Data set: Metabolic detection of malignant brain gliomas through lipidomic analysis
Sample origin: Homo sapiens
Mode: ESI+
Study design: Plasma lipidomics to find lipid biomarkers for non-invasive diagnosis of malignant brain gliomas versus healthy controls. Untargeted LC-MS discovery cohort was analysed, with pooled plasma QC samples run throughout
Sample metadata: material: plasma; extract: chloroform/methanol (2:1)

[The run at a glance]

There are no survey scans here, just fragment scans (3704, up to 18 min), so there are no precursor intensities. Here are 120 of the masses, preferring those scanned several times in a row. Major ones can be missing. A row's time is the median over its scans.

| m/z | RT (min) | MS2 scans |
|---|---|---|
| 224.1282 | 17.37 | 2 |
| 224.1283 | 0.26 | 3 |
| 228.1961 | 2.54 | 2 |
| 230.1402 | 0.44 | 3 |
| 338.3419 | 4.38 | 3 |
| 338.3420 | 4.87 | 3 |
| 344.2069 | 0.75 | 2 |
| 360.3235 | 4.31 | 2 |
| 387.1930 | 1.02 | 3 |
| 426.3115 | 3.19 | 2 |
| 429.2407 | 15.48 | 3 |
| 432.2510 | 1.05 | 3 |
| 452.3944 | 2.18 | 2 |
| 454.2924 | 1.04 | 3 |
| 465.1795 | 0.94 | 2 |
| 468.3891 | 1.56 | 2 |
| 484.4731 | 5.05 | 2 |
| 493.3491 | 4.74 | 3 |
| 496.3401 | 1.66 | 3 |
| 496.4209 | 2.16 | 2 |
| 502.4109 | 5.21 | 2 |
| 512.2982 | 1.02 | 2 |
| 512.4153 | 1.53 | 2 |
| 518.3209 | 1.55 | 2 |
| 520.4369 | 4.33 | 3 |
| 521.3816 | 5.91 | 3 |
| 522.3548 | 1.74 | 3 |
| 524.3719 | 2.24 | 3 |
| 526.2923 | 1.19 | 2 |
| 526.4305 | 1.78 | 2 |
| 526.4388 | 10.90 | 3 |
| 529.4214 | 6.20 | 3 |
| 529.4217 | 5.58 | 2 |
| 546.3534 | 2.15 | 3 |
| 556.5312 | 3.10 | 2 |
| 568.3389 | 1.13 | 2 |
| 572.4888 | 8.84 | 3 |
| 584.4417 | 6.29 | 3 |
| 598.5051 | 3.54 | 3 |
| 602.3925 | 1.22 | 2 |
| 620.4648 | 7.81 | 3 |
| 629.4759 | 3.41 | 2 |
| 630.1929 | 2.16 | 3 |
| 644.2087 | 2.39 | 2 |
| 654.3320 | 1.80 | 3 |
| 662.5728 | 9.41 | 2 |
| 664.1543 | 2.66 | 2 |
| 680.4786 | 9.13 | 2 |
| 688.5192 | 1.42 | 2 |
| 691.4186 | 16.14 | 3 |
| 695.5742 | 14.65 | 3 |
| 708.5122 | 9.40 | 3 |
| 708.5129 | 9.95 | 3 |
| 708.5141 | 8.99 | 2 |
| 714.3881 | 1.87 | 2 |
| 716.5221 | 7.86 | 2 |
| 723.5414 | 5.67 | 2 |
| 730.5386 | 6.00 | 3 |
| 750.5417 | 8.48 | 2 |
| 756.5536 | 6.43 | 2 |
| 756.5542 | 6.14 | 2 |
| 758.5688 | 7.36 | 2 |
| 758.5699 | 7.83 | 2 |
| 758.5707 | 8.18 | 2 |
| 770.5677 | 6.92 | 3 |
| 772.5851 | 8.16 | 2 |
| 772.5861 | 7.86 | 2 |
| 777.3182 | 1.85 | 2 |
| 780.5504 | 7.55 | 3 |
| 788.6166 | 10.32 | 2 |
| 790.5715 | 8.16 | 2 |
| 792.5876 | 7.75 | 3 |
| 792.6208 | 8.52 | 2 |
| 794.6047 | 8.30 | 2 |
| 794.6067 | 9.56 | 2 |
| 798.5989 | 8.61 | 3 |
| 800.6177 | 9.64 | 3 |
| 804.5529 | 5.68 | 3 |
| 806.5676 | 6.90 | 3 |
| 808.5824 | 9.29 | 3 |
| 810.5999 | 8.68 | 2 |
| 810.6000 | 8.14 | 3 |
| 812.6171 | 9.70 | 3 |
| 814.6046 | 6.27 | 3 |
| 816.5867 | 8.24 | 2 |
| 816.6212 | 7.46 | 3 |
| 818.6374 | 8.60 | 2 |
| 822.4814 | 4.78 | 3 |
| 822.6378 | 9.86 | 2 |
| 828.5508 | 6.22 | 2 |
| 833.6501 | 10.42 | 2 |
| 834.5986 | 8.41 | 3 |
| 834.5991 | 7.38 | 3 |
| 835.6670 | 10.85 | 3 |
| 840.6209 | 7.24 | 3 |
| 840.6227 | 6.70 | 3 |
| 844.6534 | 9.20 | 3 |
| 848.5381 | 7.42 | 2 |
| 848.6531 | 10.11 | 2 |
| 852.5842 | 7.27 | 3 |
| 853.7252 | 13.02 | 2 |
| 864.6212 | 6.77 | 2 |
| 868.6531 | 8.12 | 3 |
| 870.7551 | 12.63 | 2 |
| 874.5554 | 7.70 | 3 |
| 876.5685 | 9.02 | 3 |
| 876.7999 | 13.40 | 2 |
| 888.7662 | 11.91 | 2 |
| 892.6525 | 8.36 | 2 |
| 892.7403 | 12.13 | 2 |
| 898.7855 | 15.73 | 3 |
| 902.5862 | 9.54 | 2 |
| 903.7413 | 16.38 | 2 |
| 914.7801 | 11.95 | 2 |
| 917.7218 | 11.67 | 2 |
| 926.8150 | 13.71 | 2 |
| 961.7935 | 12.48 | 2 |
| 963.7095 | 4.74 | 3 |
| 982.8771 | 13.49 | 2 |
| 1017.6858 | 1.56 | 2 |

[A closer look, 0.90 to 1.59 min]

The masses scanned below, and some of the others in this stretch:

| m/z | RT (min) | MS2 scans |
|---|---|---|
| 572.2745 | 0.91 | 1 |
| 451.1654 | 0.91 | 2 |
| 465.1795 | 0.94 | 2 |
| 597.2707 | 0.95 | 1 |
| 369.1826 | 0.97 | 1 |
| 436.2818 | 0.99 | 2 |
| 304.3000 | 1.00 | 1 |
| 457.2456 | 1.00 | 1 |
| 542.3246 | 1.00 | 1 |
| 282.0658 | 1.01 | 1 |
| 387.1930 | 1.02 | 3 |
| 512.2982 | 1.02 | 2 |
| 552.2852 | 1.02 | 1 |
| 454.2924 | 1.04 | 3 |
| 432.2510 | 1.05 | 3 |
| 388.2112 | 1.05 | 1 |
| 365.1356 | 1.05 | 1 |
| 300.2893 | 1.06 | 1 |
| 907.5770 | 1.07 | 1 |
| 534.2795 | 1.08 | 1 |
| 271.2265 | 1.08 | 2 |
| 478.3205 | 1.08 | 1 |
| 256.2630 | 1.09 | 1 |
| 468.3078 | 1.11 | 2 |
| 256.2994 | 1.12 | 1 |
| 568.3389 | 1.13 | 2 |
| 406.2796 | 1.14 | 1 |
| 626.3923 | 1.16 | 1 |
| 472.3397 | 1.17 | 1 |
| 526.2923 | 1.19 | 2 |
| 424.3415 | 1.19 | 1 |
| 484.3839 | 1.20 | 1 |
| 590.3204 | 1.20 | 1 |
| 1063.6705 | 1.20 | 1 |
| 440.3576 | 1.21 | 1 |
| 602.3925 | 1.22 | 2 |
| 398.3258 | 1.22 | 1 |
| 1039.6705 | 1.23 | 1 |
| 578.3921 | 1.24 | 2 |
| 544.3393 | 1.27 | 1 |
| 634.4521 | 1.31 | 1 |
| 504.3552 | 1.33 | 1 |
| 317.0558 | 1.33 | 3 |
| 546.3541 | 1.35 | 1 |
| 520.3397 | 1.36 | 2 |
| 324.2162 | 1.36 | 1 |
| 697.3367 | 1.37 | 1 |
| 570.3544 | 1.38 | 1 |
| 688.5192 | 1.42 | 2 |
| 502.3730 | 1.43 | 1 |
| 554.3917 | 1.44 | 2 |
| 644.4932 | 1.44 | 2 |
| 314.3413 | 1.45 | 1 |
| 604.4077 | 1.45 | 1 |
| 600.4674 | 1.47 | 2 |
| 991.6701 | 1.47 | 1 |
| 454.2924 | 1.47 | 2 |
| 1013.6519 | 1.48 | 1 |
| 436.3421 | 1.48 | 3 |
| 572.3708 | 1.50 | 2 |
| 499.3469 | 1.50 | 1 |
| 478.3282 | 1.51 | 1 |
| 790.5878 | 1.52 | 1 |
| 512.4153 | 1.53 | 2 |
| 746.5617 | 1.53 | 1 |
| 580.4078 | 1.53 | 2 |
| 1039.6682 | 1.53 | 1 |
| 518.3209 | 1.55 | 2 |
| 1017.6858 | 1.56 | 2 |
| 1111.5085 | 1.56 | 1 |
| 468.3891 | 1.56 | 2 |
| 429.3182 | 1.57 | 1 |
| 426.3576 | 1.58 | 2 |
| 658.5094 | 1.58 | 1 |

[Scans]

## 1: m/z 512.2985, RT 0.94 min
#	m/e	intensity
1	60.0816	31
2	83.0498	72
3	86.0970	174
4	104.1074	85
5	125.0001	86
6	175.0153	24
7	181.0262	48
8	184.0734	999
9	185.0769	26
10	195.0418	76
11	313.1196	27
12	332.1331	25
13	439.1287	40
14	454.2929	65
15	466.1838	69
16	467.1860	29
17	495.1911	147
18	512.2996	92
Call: Tentatively the lipid LPC 15:1;O2 or its isomer PC O-15:1;O2 (C23H46NO9P, [M+H]+).
Peak formulas, by exact mass: 512.2996 C23H47NO9P+ precursor | 454.2929 C21H45NO7P+ loss of C2H2O2 | 195.0418 C6H12O5P+ | 184.0734 C5H15NO4P+ | 181.0262 C5H10O5P+ | 125.0001 C2H6O4P+ | 104.1074 C5H14NO+ | 86.0970 C5H12N+ | 83.0498 C5H7O+

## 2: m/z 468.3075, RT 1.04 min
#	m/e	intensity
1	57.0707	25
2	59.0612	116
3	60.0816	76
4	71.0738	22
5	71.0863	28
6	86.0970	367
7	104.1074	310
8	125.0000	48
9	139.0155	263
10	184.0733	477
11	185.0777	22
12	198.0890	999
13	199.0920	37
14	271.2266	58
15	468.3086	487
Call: [M+H]+ of LPC 14:0, C22H46NO7P (rule-based lipid annotation).
Peak formulas, by exact mass: 468.3086 C22H47NO7P+ precursor | 271.2266 C16H31O3+ | 198.0890 C6H17NO4P+ | 184.0733 C5H15NO4P+ | 139.0155 C3H8O4P+ | 125.0000 C2H6O4P+ | 104.1074 C5H14NO+ | 86.0970 C5H12N+ | 60.0816 C3H10N+

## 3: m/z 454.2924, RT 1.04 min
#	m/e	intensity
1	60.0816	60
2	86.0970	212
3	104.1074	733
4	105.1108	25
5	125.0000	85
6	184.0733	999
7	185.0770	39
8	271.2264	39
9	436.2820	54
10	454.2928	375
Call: Lipid: LPC 13:0 (C21H44NO7P, [M+H]+).
Peak formulas, by exact mass: 454.2928 C21H45NO7P+ precursor | 436.2820 C21H43NO6P+ loss of H2O | 184.0733 C5H15NO4P+ | 125.0000 C2H6O4P+ | 104.1074 C5H14NO+ | 86.0970 C5H12N+ | 60.0816 C3H10N+

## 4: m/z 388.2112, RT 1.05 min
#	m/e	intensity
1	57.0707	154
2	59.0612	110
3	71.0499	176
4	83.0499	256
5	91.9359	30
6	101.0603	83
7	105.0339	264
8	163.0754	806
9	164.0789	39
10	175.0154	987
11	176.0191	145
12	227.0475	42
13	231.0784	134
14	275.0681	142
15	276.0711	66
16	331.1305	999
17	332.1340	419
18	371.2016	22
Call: Tentative composition C22H30NO5+. This scan alone may not settle the call. Some main peaks are unassigned, so the spectrum may be mixed.

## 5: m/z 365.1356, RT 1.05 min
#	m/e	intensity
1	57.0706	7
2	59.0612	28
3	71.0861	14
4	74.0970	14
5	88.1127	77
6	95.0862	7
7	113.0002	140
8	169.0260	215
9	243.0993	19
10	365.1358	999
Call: Tentatively Di(propylene glycol) dibenzoate, CC(COCC(C)OC(=O)c1ccccc1)OC(=O)c1ccccc1 or a related isomer (C20H22O5, [M+Na]+). This ion alone may not settle the call.
Peak formulas, by exact mass: 365.1358 C20H22NaO5+ precursor | 243.0993 C13H16NaO3+ | 169.0260 C9H6NaO2+ | 71.0861 C5H11+

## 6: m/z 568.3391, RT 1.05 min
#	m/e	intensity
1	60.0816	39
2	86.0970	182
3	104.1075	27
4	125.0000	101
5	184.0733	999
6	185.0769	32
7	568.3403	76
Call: LPC 22:6, C30H50NO7P, [M+H]+; lysophosphatidylcholine by its class-specific fragments. Double-bond position and branching are not determined.
Peak formulas, by exact mass: 568.3403 C30H51NO7P+ precursor | 184.0733 C5H15NO4P+ | 125.0000 C2H6O4P+ | 86.0970 C5H12N+

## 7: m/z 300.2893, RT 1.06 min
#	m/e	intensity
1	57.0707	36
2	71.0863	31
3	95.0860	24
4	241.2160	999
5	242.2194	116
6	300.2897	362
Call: Ion C18H38NO2+, likely [M]+ of C18H38NO2; structure open.
Peak formulas, by exact mass: 300.2897 C18H38NO2+ precursor | 241.2160 C15H29O2+ loss of C3H9N
Structure candidates for C18H38NO2 [M]+, most likely first: trimethyl(2-tridecanoyloxyethyl)azanium, CCCCCCCCCCCCC(=O)OCC[N+](C)(C)C (in silico) (0.20) | other (0.80)

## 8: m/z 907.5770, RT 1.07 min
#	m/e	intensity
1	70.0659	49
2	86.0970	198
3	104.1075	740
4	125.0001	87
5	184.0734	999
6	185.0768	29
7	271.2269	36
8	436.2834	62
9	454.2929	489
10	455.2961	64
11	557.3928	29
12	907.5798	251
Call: Elutes with scan 3, and the two masses fit one molecule, C21H44NO7P, as [M+H]+ there and [2M+H]+ here. So this ion is probably C42H89N2O14P2+.
Peak formulas, by exact mass: 907.5798 C42H89N2O14P2+ precursor | 436.2834 C21H43NO6P+ | 184.0734 C5H15NO4P+ | 125.0001 C2H6O4P+ | 104.1075 C5H14NO+ | 86.0970 C5H12N+ | 70.0659 C4H8N+

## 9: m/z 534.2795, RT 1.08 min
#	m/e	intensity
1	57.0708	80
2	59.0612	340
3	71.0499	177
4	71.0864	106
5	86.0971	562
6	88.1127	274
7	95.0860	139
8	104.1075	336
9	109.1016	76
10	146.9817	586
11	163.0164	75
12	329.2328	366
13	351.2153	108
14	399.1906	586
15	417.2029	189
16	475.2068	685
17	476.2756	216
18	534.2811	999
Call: Appears at about the same time as scan 1, and the two masses fit one molecule, C23H46NO9P, as [M+H]+ there and [M+Na]+ here. Tentatively the lipid PC 15:0;O (C23H46NO9P, [M+Na]+).
Peak formulas, by exact mass: 534.2811 C23H46NNaO9P+ precursor | 476.2756 C21H44NNaO7P+ loss of C2H2O2 | 475.2068 C20H37NaO9P+ loss of C3H9N | 417.2029 C18H35NaO7P+ | 399.1906 C18H33NaO6P+ | 351.2153 C18H32NaO5+ | 146.9817 C2H5NaO4P+ | 109.1016 C8H13+ | 104.1075 C5H14NO+ | 95.0860 C7H11+ | 88.1127 C5H14N+ | 86.0971 C5H12N+ | 71.0864 C5H11+ | 71.0499 C4H7O+ | 57.0708 C4H9+

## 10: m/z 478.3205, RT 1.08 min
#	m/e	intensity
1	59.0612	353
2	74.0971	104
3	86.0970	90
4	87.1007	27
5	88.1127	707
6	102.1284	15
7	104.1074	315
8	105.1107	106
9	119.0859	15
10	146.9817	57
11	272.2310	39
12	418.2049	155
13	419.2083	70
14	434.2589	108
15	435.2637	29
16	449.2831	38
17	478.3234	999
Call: Ion C33H40N3+, likely [M+H]+ of C33H39N3; structure open. Class: Benzene and substituted derivatives.
Peak formulas, by exact mass: 478.3234 C33H40N3+ precursor | 434.2589 C30H32N3+ loss of C3H8 | 88.1127 C5H14N+ | 86.0970 C5H12N+ | 74.0971 C4H12N+ | 59.0612 C2H7N2+
Structure candidates, most likely first: CCN=C1C=CC(=C(c2ccc(N(CC)CC)cc2)c2ccc(N(CC)CC)cc2)c2ccccc21 as [M+H]+ (0.49) | cascade blue, CCNc1cc(C(=C2C=CC(=[N+](CC)CC)C=C2)c2ccc(N(CC)CC)cc2)cc2ccccc12 as [M]+ (0.11) | other (0.40)

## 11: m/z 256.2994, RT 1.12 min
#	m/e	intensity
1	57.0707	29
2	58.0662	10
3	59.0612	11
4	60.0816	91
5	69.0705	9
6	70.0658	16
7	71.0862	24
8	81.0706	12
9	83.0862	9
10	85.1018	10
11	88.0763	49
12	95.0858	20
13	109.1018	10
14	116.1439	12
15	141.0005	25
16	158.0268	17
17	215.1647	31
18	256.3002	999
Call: The ion is C17H38N+.

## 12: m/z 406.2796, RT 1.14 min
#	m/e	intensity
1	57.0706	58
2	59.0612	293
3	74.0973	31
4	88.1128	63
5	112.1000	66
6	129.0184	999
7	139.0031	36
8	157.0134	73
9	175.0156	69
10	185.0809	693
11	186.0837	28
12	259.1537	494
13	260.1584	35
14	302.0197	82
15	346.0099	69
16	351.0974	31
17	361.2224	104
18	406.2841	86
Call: Ion C20H40NO7+, likely [M+NH4]+ of C20H36O7; structure open. Class: Carboxylic acids and derivatives.
Peak formulas, by exact mass: 406.2841 C20H40NO7+ precursor | 361.2224 C18H33O7+ loss of C2H7N | 259.1537 C13H23O5+ | 185.0809 C9H13O4+ | 157.0134 C6H5O5+ | 129.0184 C5H5O4+ | 57.0706 C4H9+
Structure candidates for C20H36O7 [M+NH4]+, most likely first: CCCCCCOC(=O)C(O)(CC(=O)OCCCC)CC(=O)OCCCC (0.28) | CCCCCCOC(=O)CC(O)(CC(=O)OCCCC)C(=O)OCCCC (in silico) (0.15) | tributyl 2-ethoxypropane-1,2,3-tricarboxylate, CCCCOC(=O)CC(CC(=O)OCCCC)(OCC)C(=O)OCCCC (0.04) | other (0.53)

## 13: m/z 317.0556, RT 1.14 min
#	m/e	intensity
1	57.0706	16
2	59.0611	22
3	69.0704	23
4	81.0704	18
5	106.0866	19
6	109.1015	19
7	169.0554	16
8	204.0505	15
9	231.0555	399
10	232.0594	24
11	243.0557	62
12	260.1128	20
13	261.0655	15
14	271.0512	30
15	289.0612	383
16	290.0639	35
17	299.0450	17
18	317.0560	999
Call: Candidate ion formulas, none certain: C10H13N4O6S+ 0.41. Mass differences fit CO to 289.0612, C2H2O3 to 243.0557, C3H2O3 to 231.0555. Small ions: 69.0704 C5H9+, 59.0611 C2H7N2+.

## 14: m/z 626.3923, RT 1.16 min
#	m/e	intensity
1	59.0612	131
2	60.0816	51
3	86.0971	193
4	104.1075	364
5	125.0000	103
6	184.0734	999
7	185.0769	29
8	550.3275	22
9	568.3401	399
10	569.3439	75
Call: Small ions: 104.1075 C5H14NO+, 86.0971 C5H12N+, 60.0816 C3H10N+, 59.0612 C2H7N2+.

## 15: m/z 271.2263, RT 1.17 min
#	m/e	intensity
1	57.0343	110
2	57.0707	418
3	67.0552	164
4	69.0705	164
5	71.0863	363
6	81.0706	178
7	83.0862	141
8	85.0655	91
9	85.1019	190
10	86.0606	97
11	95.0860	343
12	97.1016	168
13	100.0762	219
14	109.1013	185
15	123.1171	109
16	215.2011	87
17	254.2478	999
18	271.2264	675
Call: The ion is C16H31O3+. Class: Glycerolipids.
Peak formulas, by exact mass: 271.2264 C16H31O3+ precursor | 215.2011 C13H27O2+ loss of C3H4O | 123.1171 C9H15+ | 109.1013 C8H13+ | 97.1016 C7H13+ | 95.0860 C7H11+ | 85.1019 C6H13+ | 85.0655 C5H9O+ | 83.0862 C6H11+ | 81.0706 C6H9+ | 71.0863 C5H11+ | 69.0705 C5H9+ | 67.0552 C5H7+ | 57.0707 C4H9+ | 57.0343 C3H5O+

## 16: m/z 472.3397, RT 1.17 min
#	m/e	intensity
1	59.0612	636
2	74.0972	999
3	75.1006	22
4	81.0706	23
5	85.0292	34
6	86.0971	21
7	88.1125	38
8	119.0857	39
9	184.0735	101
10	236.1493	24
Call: Small ions: 74.0972 C4H12N+, 59.0612 C2H7N2+.

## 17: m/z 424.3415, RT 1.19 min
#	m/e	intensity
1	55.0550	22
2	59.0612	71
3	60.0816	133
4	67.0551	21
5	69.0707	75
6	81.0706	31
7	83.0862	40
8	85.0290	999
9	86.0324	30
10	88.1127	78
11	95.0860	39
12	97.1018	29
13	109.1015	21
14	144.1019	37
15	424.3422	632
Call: The ion is C25H46NO4+. Class: Fatty Acyls.
Peak formulas, by exact mass: 424.3422 C25H46NO4+ precursor | 88.1127 C5H14N+ | 85.0290 C4H5O2+ | 69.0707 C5H9+ | 60.0816 C3H10N+

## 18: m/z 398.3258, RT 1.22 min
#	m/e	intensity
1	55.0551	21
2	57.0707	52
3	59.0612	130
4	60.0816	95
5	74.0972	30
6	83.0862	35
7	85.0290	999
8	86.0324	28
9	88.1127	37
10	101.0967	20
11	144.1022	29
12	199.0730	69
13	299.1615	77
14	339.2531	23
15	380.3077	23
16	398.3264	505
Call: CAR 16:1, C23H43NO4, [M+H]+; acylcarnitine by its class-specific fragments.
Peak formulas, by exact mass: 398.3264 C23H44NO4+ precursor | 85.0290 C4H5O2+ | 60.0816 C3H10N+ | 57.0707 C4H9+

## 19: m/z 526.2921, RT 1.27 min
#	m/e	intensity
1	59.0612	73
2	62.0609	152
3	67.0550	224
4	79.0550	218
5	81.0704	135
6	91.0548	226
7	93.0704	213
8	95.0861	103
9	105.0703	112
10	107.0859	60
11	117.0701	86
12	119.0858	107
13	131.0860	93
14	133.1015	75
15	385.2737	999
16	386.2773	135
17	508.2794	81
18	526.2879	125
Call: Lipid: LPE 22:6 (C27H44NO7P, [M+H]+).
Peak formulas, by exact mass: 133.1015 C10H13+ | 131.0860 C10H11+ | 119.0858 C9H11+ | 117.0701 C9H9+ | 107.0859 C8H11+ | 105.0703 C8H9+ | 95.0861 C7H11+ | 93.0704 C7H9+ | 91.0548 C7H7+ | 81.0704 C6H9+ | 79.0550 C6H7+ | 67.0550 C5H7+ | 62.0609 C2H8NO+

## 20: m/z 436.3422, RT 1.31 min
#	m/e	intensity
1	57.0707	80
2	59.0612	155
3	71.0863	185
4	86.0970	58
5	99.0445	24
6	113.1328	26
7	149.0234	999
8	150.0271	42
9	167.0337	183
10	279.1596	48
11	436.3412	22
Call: Ion C26H46NO4+, likely [M+NH4]+ of C26H42O4; structure open. Class: Benzene and substituted derivatives.
Peak formulas, by exact mass: 436.3412 C26H46NO4+ precursor | 279.1596 C16H23O4+ | 167.0337 C8H7O4+ | 149.0234 C8H5O3+ | 71.0863 C5H11+ | 57.0707 C4H9+

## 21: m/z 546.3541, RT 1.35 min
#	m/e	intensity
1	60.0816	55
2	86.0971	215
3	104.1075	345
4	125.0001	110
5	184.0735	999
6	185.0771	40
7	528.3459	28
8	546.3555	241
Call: [M+H]+ of LPC 20:3, C28H52NO7P (rule-based lipid annotation).
Peak formulas, by exact mass: 546.3555 C28H53NO7P+ precursor | 184.0735 C5H15NO4P+ | 125.0001 C2H6O4P+ | 104.1075 C5H14NO+ | 86.0971 C5H12N+ | 60.0816 C3H10N+

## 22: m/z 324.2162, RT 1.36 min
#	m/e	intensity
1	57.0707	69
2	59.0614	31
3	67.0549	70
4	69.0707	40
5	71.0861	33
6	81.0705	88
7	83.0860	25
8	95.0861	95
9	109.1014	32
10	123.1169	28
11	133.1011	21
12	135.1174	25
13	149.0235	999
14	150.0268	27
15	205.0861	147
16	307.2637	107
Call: Ion C18H30NO4+, likely [M+NH4]+ of C18H26O4; structure open. Class: Benzene and substituted derivatives.
Peak formulas, by exact mass: 149.0235 C8H5O3+ | 95.0861 C7H11+ | 81.0705 C6H9+ | 69.0707 C5H9+ | 67.0549 C5H7+ | 57.0707 C4H9+

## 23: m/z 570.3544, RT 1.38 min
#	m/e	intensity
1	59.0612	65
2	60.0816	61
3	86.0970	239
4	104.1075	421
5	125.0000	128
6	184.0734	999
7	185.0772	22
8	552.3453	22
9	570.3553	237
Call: Lipid: LPC 22:5 (C30H52NO7P, [M+H]+).
Peak formulas, by exact mass: 570.3553 C30H53NO7P+ precursor | 184.0734 C5H15NO4P+ | 125.0000 C2H6O4P+ | 104.1075 C5H14NO+ | 86.0970 C5H12N+ | 60.0816 C3H10N+

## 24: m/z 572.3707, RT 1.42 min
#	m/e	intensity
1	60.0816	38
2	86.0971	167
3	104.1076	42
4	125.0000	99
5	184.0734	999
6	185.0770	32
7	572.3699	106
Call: LPC 22:4, C30H54NO7P, [M+H]+; lysophosphatidylcholine by its class-specific fragments. The chain is known only by its carbons and double bonds.
Peak formulas, by exact mass: 572.3699 C30H55NO7P+ precursor | 184.0734 C5H15NO4P+ | 125.0000 C2H6O4P+ | 104.1076 C5H14NO+ | 86.0971 C5H12N+

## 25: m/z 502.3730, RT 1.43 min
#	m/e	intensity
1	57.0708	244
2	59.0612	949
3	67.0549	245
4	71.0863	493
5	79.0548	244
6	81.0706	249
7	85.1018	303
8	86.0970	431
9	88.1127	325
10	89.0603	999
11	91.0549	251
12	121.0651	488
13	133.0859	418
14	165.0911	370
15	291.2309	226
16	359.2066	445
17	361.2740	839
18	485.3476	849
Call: The ion is C27H52NO7+.
Peak formulas, by exact mass: 485.3476 C27H49O7+ loss of NH3 | 359.2066 C18H31O7+ | 165.0911 C10H13O2+ | 121.0651 C8H9O+ | 91.0549 C7H7+ | 85.1018 C6H13+ | 81.0706 C6H9+ | 79.0548 C6H7+ | 71.0863 C5H11+ | 67.0549 C5H7+ | 57.0708 C4H9+

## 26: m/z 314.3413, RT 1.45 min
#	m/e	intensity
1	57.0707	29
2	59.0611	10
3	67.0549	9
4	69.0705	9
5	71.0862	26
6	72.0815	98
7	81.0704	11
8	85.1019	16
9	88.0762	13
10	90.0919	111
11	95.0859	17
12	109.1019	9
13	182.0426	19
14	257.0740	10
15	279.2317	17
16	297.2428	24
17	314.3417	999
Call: [M]+ of C20H44NO; probably hexadecyl-(2-hydroxyethyl)-dimethylazanium, CCCCCCCCCCCCCCCC[N+](C)(C)CCO or a near isomer. Class: Organonitrogen compounds.
Peak formulas, by exact mass: 314.3417 C20H44NO+ precursor | 109.1019 C8H13+ | 95.0859 C7H11+ | 90.0919 C4H12NO+ | 88.0762 C4H10NO+ | 85.1019 C6H13+ | 81.0704 C6H9+ | 72.0815 C4H10N+ | 71.0862 C5H11+ | 69.0705 C5H9+ | 67.0549 C5H7+ | 57.0707 C4H9+

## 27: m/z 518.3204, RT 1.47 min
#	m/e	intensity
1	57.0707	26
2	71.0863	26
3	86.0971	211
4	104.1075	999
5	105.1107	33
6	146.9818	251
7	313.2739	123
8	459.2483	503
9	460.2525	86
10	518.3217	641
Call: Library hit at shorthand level: LPC 16:0 | C24H50NO7P | [M+Na]+. (lysophosphatidylcholine).
Peak formulas, by exact mass: 518.3217 C24H50NNaO7P+ precursor | 459.2483 C21H41NaO7P+ loss of C3H9N | 313.2739 C19H37O3+ | 146.9818 C2H5NaO4P+ | 104.1075 C5H14NO+ | 86.0971 C5H12N+ | 71.0863 C5H11+ | 57.0707 C4H9+

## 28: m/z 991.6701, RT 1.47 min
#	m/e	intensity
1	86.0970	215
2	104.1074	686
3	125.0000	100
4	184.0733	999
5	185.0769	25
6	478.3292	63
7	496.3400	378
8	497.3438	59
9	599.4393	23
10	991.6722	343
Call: Appears at about the same time as scan 27, and together they fit one molecule, C24H50NO7P, as [M+Na]+ there and [2M+H]+ here. The ion is then C48H101N2O14P2+.
Peak formulas, by exact mass: 991.6722 C48H101N2O14P2+ precursor | 478.3292 C24H49NO6P+ | 184.0733 C5H15NO4P+ | 125.0000 C2H6O4P+ | 104.1074 C5H14NO+ | 86.0970 C5H12N+

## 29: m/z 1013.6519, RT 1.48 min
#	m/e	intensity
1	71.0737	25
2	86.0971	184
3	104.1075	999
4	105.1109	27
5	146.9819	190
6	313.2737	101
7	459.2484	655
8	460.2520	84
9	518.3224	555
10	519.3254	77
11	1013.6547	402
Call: Appears at about the same time as scan 27, and together they fit one molecule, C24H50NO7P, as [M+Na]+ there and [2M+Na]+ here. That would make the ion C48H100N2NaO14P2+.
Peak formulas, by exact mass: 1013.6547 C48H100N2NaO14P2+ precursor | 313.2737 C19H37O3+ | 146.9819 C2H5NaO4P+ | 104.1075 C5H14NO+ | 86.0971 C5H12N+

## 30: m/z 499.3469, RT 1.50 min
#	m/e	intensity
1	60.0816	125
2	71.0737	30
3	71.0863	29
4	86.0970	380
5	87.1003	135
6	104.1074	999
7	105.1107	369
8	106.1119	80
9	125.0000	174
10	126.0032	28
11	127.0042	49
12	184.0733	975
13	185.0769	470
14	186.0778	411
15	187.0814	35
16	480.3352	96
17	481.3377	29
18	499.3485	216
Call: Small ions: 104.1074 C5H14NO+, 86.0970 C5H12N+, 60.0816 C3H10N+.

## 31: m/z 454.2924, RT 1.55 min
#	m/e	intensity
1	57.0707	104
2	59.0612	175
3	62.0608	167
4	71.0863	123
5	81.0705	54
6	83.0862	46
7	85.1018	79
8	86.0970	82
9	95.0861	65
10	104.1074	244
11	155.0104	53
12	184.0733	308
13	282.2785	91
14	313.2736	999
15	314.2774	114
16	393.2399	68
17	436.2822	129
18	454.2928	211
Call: The ion is C21H45NO7P+. Class: Glycerophospholipids.
Peak formulas, by exact mass: 454.2928 C21H45NO7P+ precursor | 436.2822 C21H43NO6P+ loss of H2O | 393.2399 C19H38O6P+ loss of C2H7NO | 313.2736 C19H37O3+ | 184.0733 C5H15NO4P+ | 155.0104 C3H8O5P+ | 104.1074 C5H14NO+ | 95.0861 C7H11+ | 86.0970 C5H12N+ | 85.1018 C6H13+ | 83.0862 C6H11+ | 81.0705 C6H9+ | 71.0863 C5H11+ | 62.0608 C2H8NO+ | 57.0707 C4H9+

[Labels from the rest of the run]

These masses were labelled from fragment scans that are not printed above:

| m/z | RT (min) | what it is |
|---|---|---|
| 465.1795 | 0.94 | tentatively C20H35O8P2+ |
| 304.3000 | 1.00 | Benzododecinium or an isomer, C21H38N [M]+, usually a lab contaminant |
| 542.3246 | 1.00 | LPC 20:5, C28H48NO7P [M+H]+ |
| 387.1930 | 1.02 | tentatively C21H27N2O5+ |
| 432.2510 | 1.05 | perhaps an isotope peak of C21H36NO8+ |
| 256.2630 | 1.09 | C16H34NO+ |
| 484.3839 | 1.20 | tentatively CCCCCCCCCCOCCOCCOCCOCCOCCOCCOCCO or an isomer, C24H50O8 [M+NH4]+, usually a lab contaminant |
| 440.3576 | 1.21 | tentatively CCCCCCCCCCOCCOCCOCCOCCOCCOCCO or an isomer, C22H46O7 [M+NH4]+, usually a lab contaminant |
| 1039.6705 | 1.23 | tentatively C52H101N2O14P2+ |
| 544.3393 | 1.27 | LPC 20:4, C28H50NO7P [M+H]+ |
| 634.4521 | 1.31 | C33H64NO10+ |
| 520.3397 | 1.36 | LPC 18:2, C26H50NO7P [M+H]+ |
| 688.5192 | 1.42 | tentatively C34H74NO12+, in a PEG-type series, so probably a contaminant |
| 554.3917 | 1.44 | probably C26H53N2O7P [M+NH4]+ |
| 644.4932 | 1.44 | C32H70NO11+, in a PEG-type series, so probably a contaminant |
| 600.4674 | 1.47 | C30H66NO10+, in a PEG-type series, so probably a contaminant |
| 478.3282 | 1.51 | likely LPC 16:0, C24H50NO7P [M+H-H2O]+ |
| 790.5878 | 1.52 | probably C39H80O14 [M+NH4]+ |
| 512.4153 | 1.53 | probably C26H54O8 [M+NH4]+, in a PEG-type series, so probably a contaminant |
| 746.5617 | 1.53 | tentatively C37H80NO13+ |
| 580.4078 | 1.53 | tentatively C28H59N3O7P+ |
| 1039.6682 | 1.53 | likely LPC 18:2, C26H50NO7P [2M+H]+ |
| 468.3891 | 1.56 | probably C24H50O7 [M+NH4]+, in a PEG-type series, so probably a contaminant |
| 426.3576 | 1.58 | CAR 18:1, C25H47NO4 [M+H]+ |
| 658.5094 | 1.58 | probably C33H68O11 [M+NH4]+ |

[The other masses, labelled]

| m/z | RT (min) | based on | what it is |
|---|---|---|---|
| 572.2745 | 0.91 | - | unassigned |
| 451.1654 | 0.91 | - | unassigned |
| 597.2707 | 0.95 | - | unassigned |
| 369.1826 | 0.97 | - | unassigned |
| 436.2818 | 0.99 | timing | probably [M+H-H2O]+ of the molecule that gives 454.2924 (LPC 13:0) |
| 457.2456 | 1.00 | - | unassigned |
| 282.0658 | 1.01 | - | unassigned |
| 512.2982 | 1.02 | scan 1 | tentatively LPC 15:1;O2 or its isomer PC O-15:1;O2, C23H46NO9P [M+H]+ |
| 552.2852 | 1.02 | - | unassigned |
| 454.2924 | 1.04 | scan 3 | LPC 13:0, C21H44NO7P [M+H]+ |
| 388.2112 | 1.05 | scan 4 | tentatively C22H30NO5+ (the spectrum may be mixed) |
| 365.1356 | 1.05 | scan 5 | tentatively Di(propylene glycol) dibenzoate or an isomer, C20H22O5 [M+Na]+, usually a lab contaminant |
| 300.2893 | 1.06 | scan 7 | probably C18H38NO2 [M]+ |
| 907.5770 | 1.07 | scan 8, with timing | probably [2M+H]+ of the molecule that gives 454.2924 (LPC 13:0) |
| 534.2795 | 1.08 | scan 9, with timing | probably [M+Na]+ of the molecule that gives 512.2982 (tentatively LPC 15:1;O2 or its isomer PC O-15:1;O2) |
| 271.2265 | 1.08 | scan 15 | C16H31O3+ |
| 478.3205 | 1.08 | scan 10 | probably C33H39N3 [M+H]+ |
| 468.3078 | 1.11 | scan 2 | LPC 14:0, C22H46NO7P [M+H]+ |
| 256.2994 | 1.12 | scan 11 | probably C17H38N+ |
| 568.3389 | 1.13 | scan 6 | LPC 22:6, C30H50NO7P [M+H]+ |
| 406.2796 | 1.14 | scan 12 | probably C20H36O7 [M+NH4]+ |
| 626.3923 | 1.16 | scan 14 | unassigned |
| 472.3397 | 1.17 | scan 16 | unassigned |
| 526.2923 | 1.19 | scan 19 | LPE 22:6, C27H44NO7P [M+H]+ |
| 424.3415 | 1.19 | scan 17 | C25H46NO4+ |
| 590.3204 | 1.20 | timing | probably [M+Na]+ of the molecule that gives 568.3389 (LPC 22:6) |
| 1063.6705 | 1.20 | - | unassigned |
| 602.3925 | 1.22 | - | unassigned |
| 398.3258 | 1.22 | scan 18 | CAR 16:1, C23H43NO4 [M+H]+ |
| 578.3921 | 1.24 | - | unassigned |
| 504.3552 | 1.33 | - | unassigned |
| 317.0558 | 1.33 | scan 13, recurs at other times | unassigned (perhaps background, or a peak's tail) |
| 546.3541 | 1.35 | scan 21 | LPC 20:3, C28H52NO7P [M+H]+ |
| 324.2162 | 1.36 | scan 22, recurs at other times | probably C18H26O4 [M+NH4]+ (perhaps background, or a peak's tail) |
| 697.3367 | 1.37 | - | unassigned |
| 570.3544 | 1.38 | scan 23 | LPC 22:5, C30H52NO7P [M+H]+ |
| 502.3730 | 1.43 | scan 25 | C27H52NO7+ |
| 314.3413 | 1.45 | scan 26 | likely hexadecyl-(2-hydroxyethyl)-dimethylazanium or an isomer, C20H44NO [M]+, usually a lab contaminant |
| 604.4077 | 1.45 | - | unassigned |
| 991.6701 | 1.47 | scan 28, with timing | probably [2M+H]+ of the molecule that gives 518.3209 (putatively LPC 16:0) |
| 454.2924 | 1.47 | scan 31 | C21H45NO7P+ |
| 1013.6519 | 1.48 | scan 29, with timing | probably [2M+Na]+ of the molecule that gives 518.3209 (putatively LPC 16:0) |
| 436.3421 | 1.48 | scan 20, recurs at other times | probably C26H42O4 [M+NH4]+ (perhaps background, or a peak's tail) |
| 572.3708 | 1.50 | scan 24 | LPC 22:4, C30H54NO7P [M+H]+ |
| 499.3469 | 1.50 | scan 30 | unassigned |
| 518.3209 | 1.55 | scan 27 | putatively LPC 16:0, C24H50NO7P [M+Na]+ |
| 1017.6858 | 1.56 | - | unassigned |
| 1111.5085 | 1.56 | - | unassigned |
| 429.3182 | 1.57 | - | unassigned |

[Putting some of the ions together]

- At 1.02 min, 2 masses probably come from one molecule, tentatively LPC 15:1;O2 or its isomer PC O-15:1;O2 (C23H46NO9P): 512.2982 [M+H]+ and 534.2795 [M+Na]+.
- At 1.04 min, 3 masses probably come from one molecule, LPC 13:0 (C21H44NO7P): 454.2924 [M+H]+, 436.2818 [M+H-H2O]+ and 907.5770 [2M+H]+.
- At 1.13 min, 2 masses probably come from one molecule, LPC 22:6 (C30H50NO7P): 568.3389 [M+H]+ and 590.3204 [M+Na]+.
- At 1.55 min, 3 masses probably come from one molecule, putatively LPC 16:0 (C24H50NO7P): 518.3209 [M+Na]+, 991.6701 [2M+H]+ and 1013.6519 [2M+Na]+.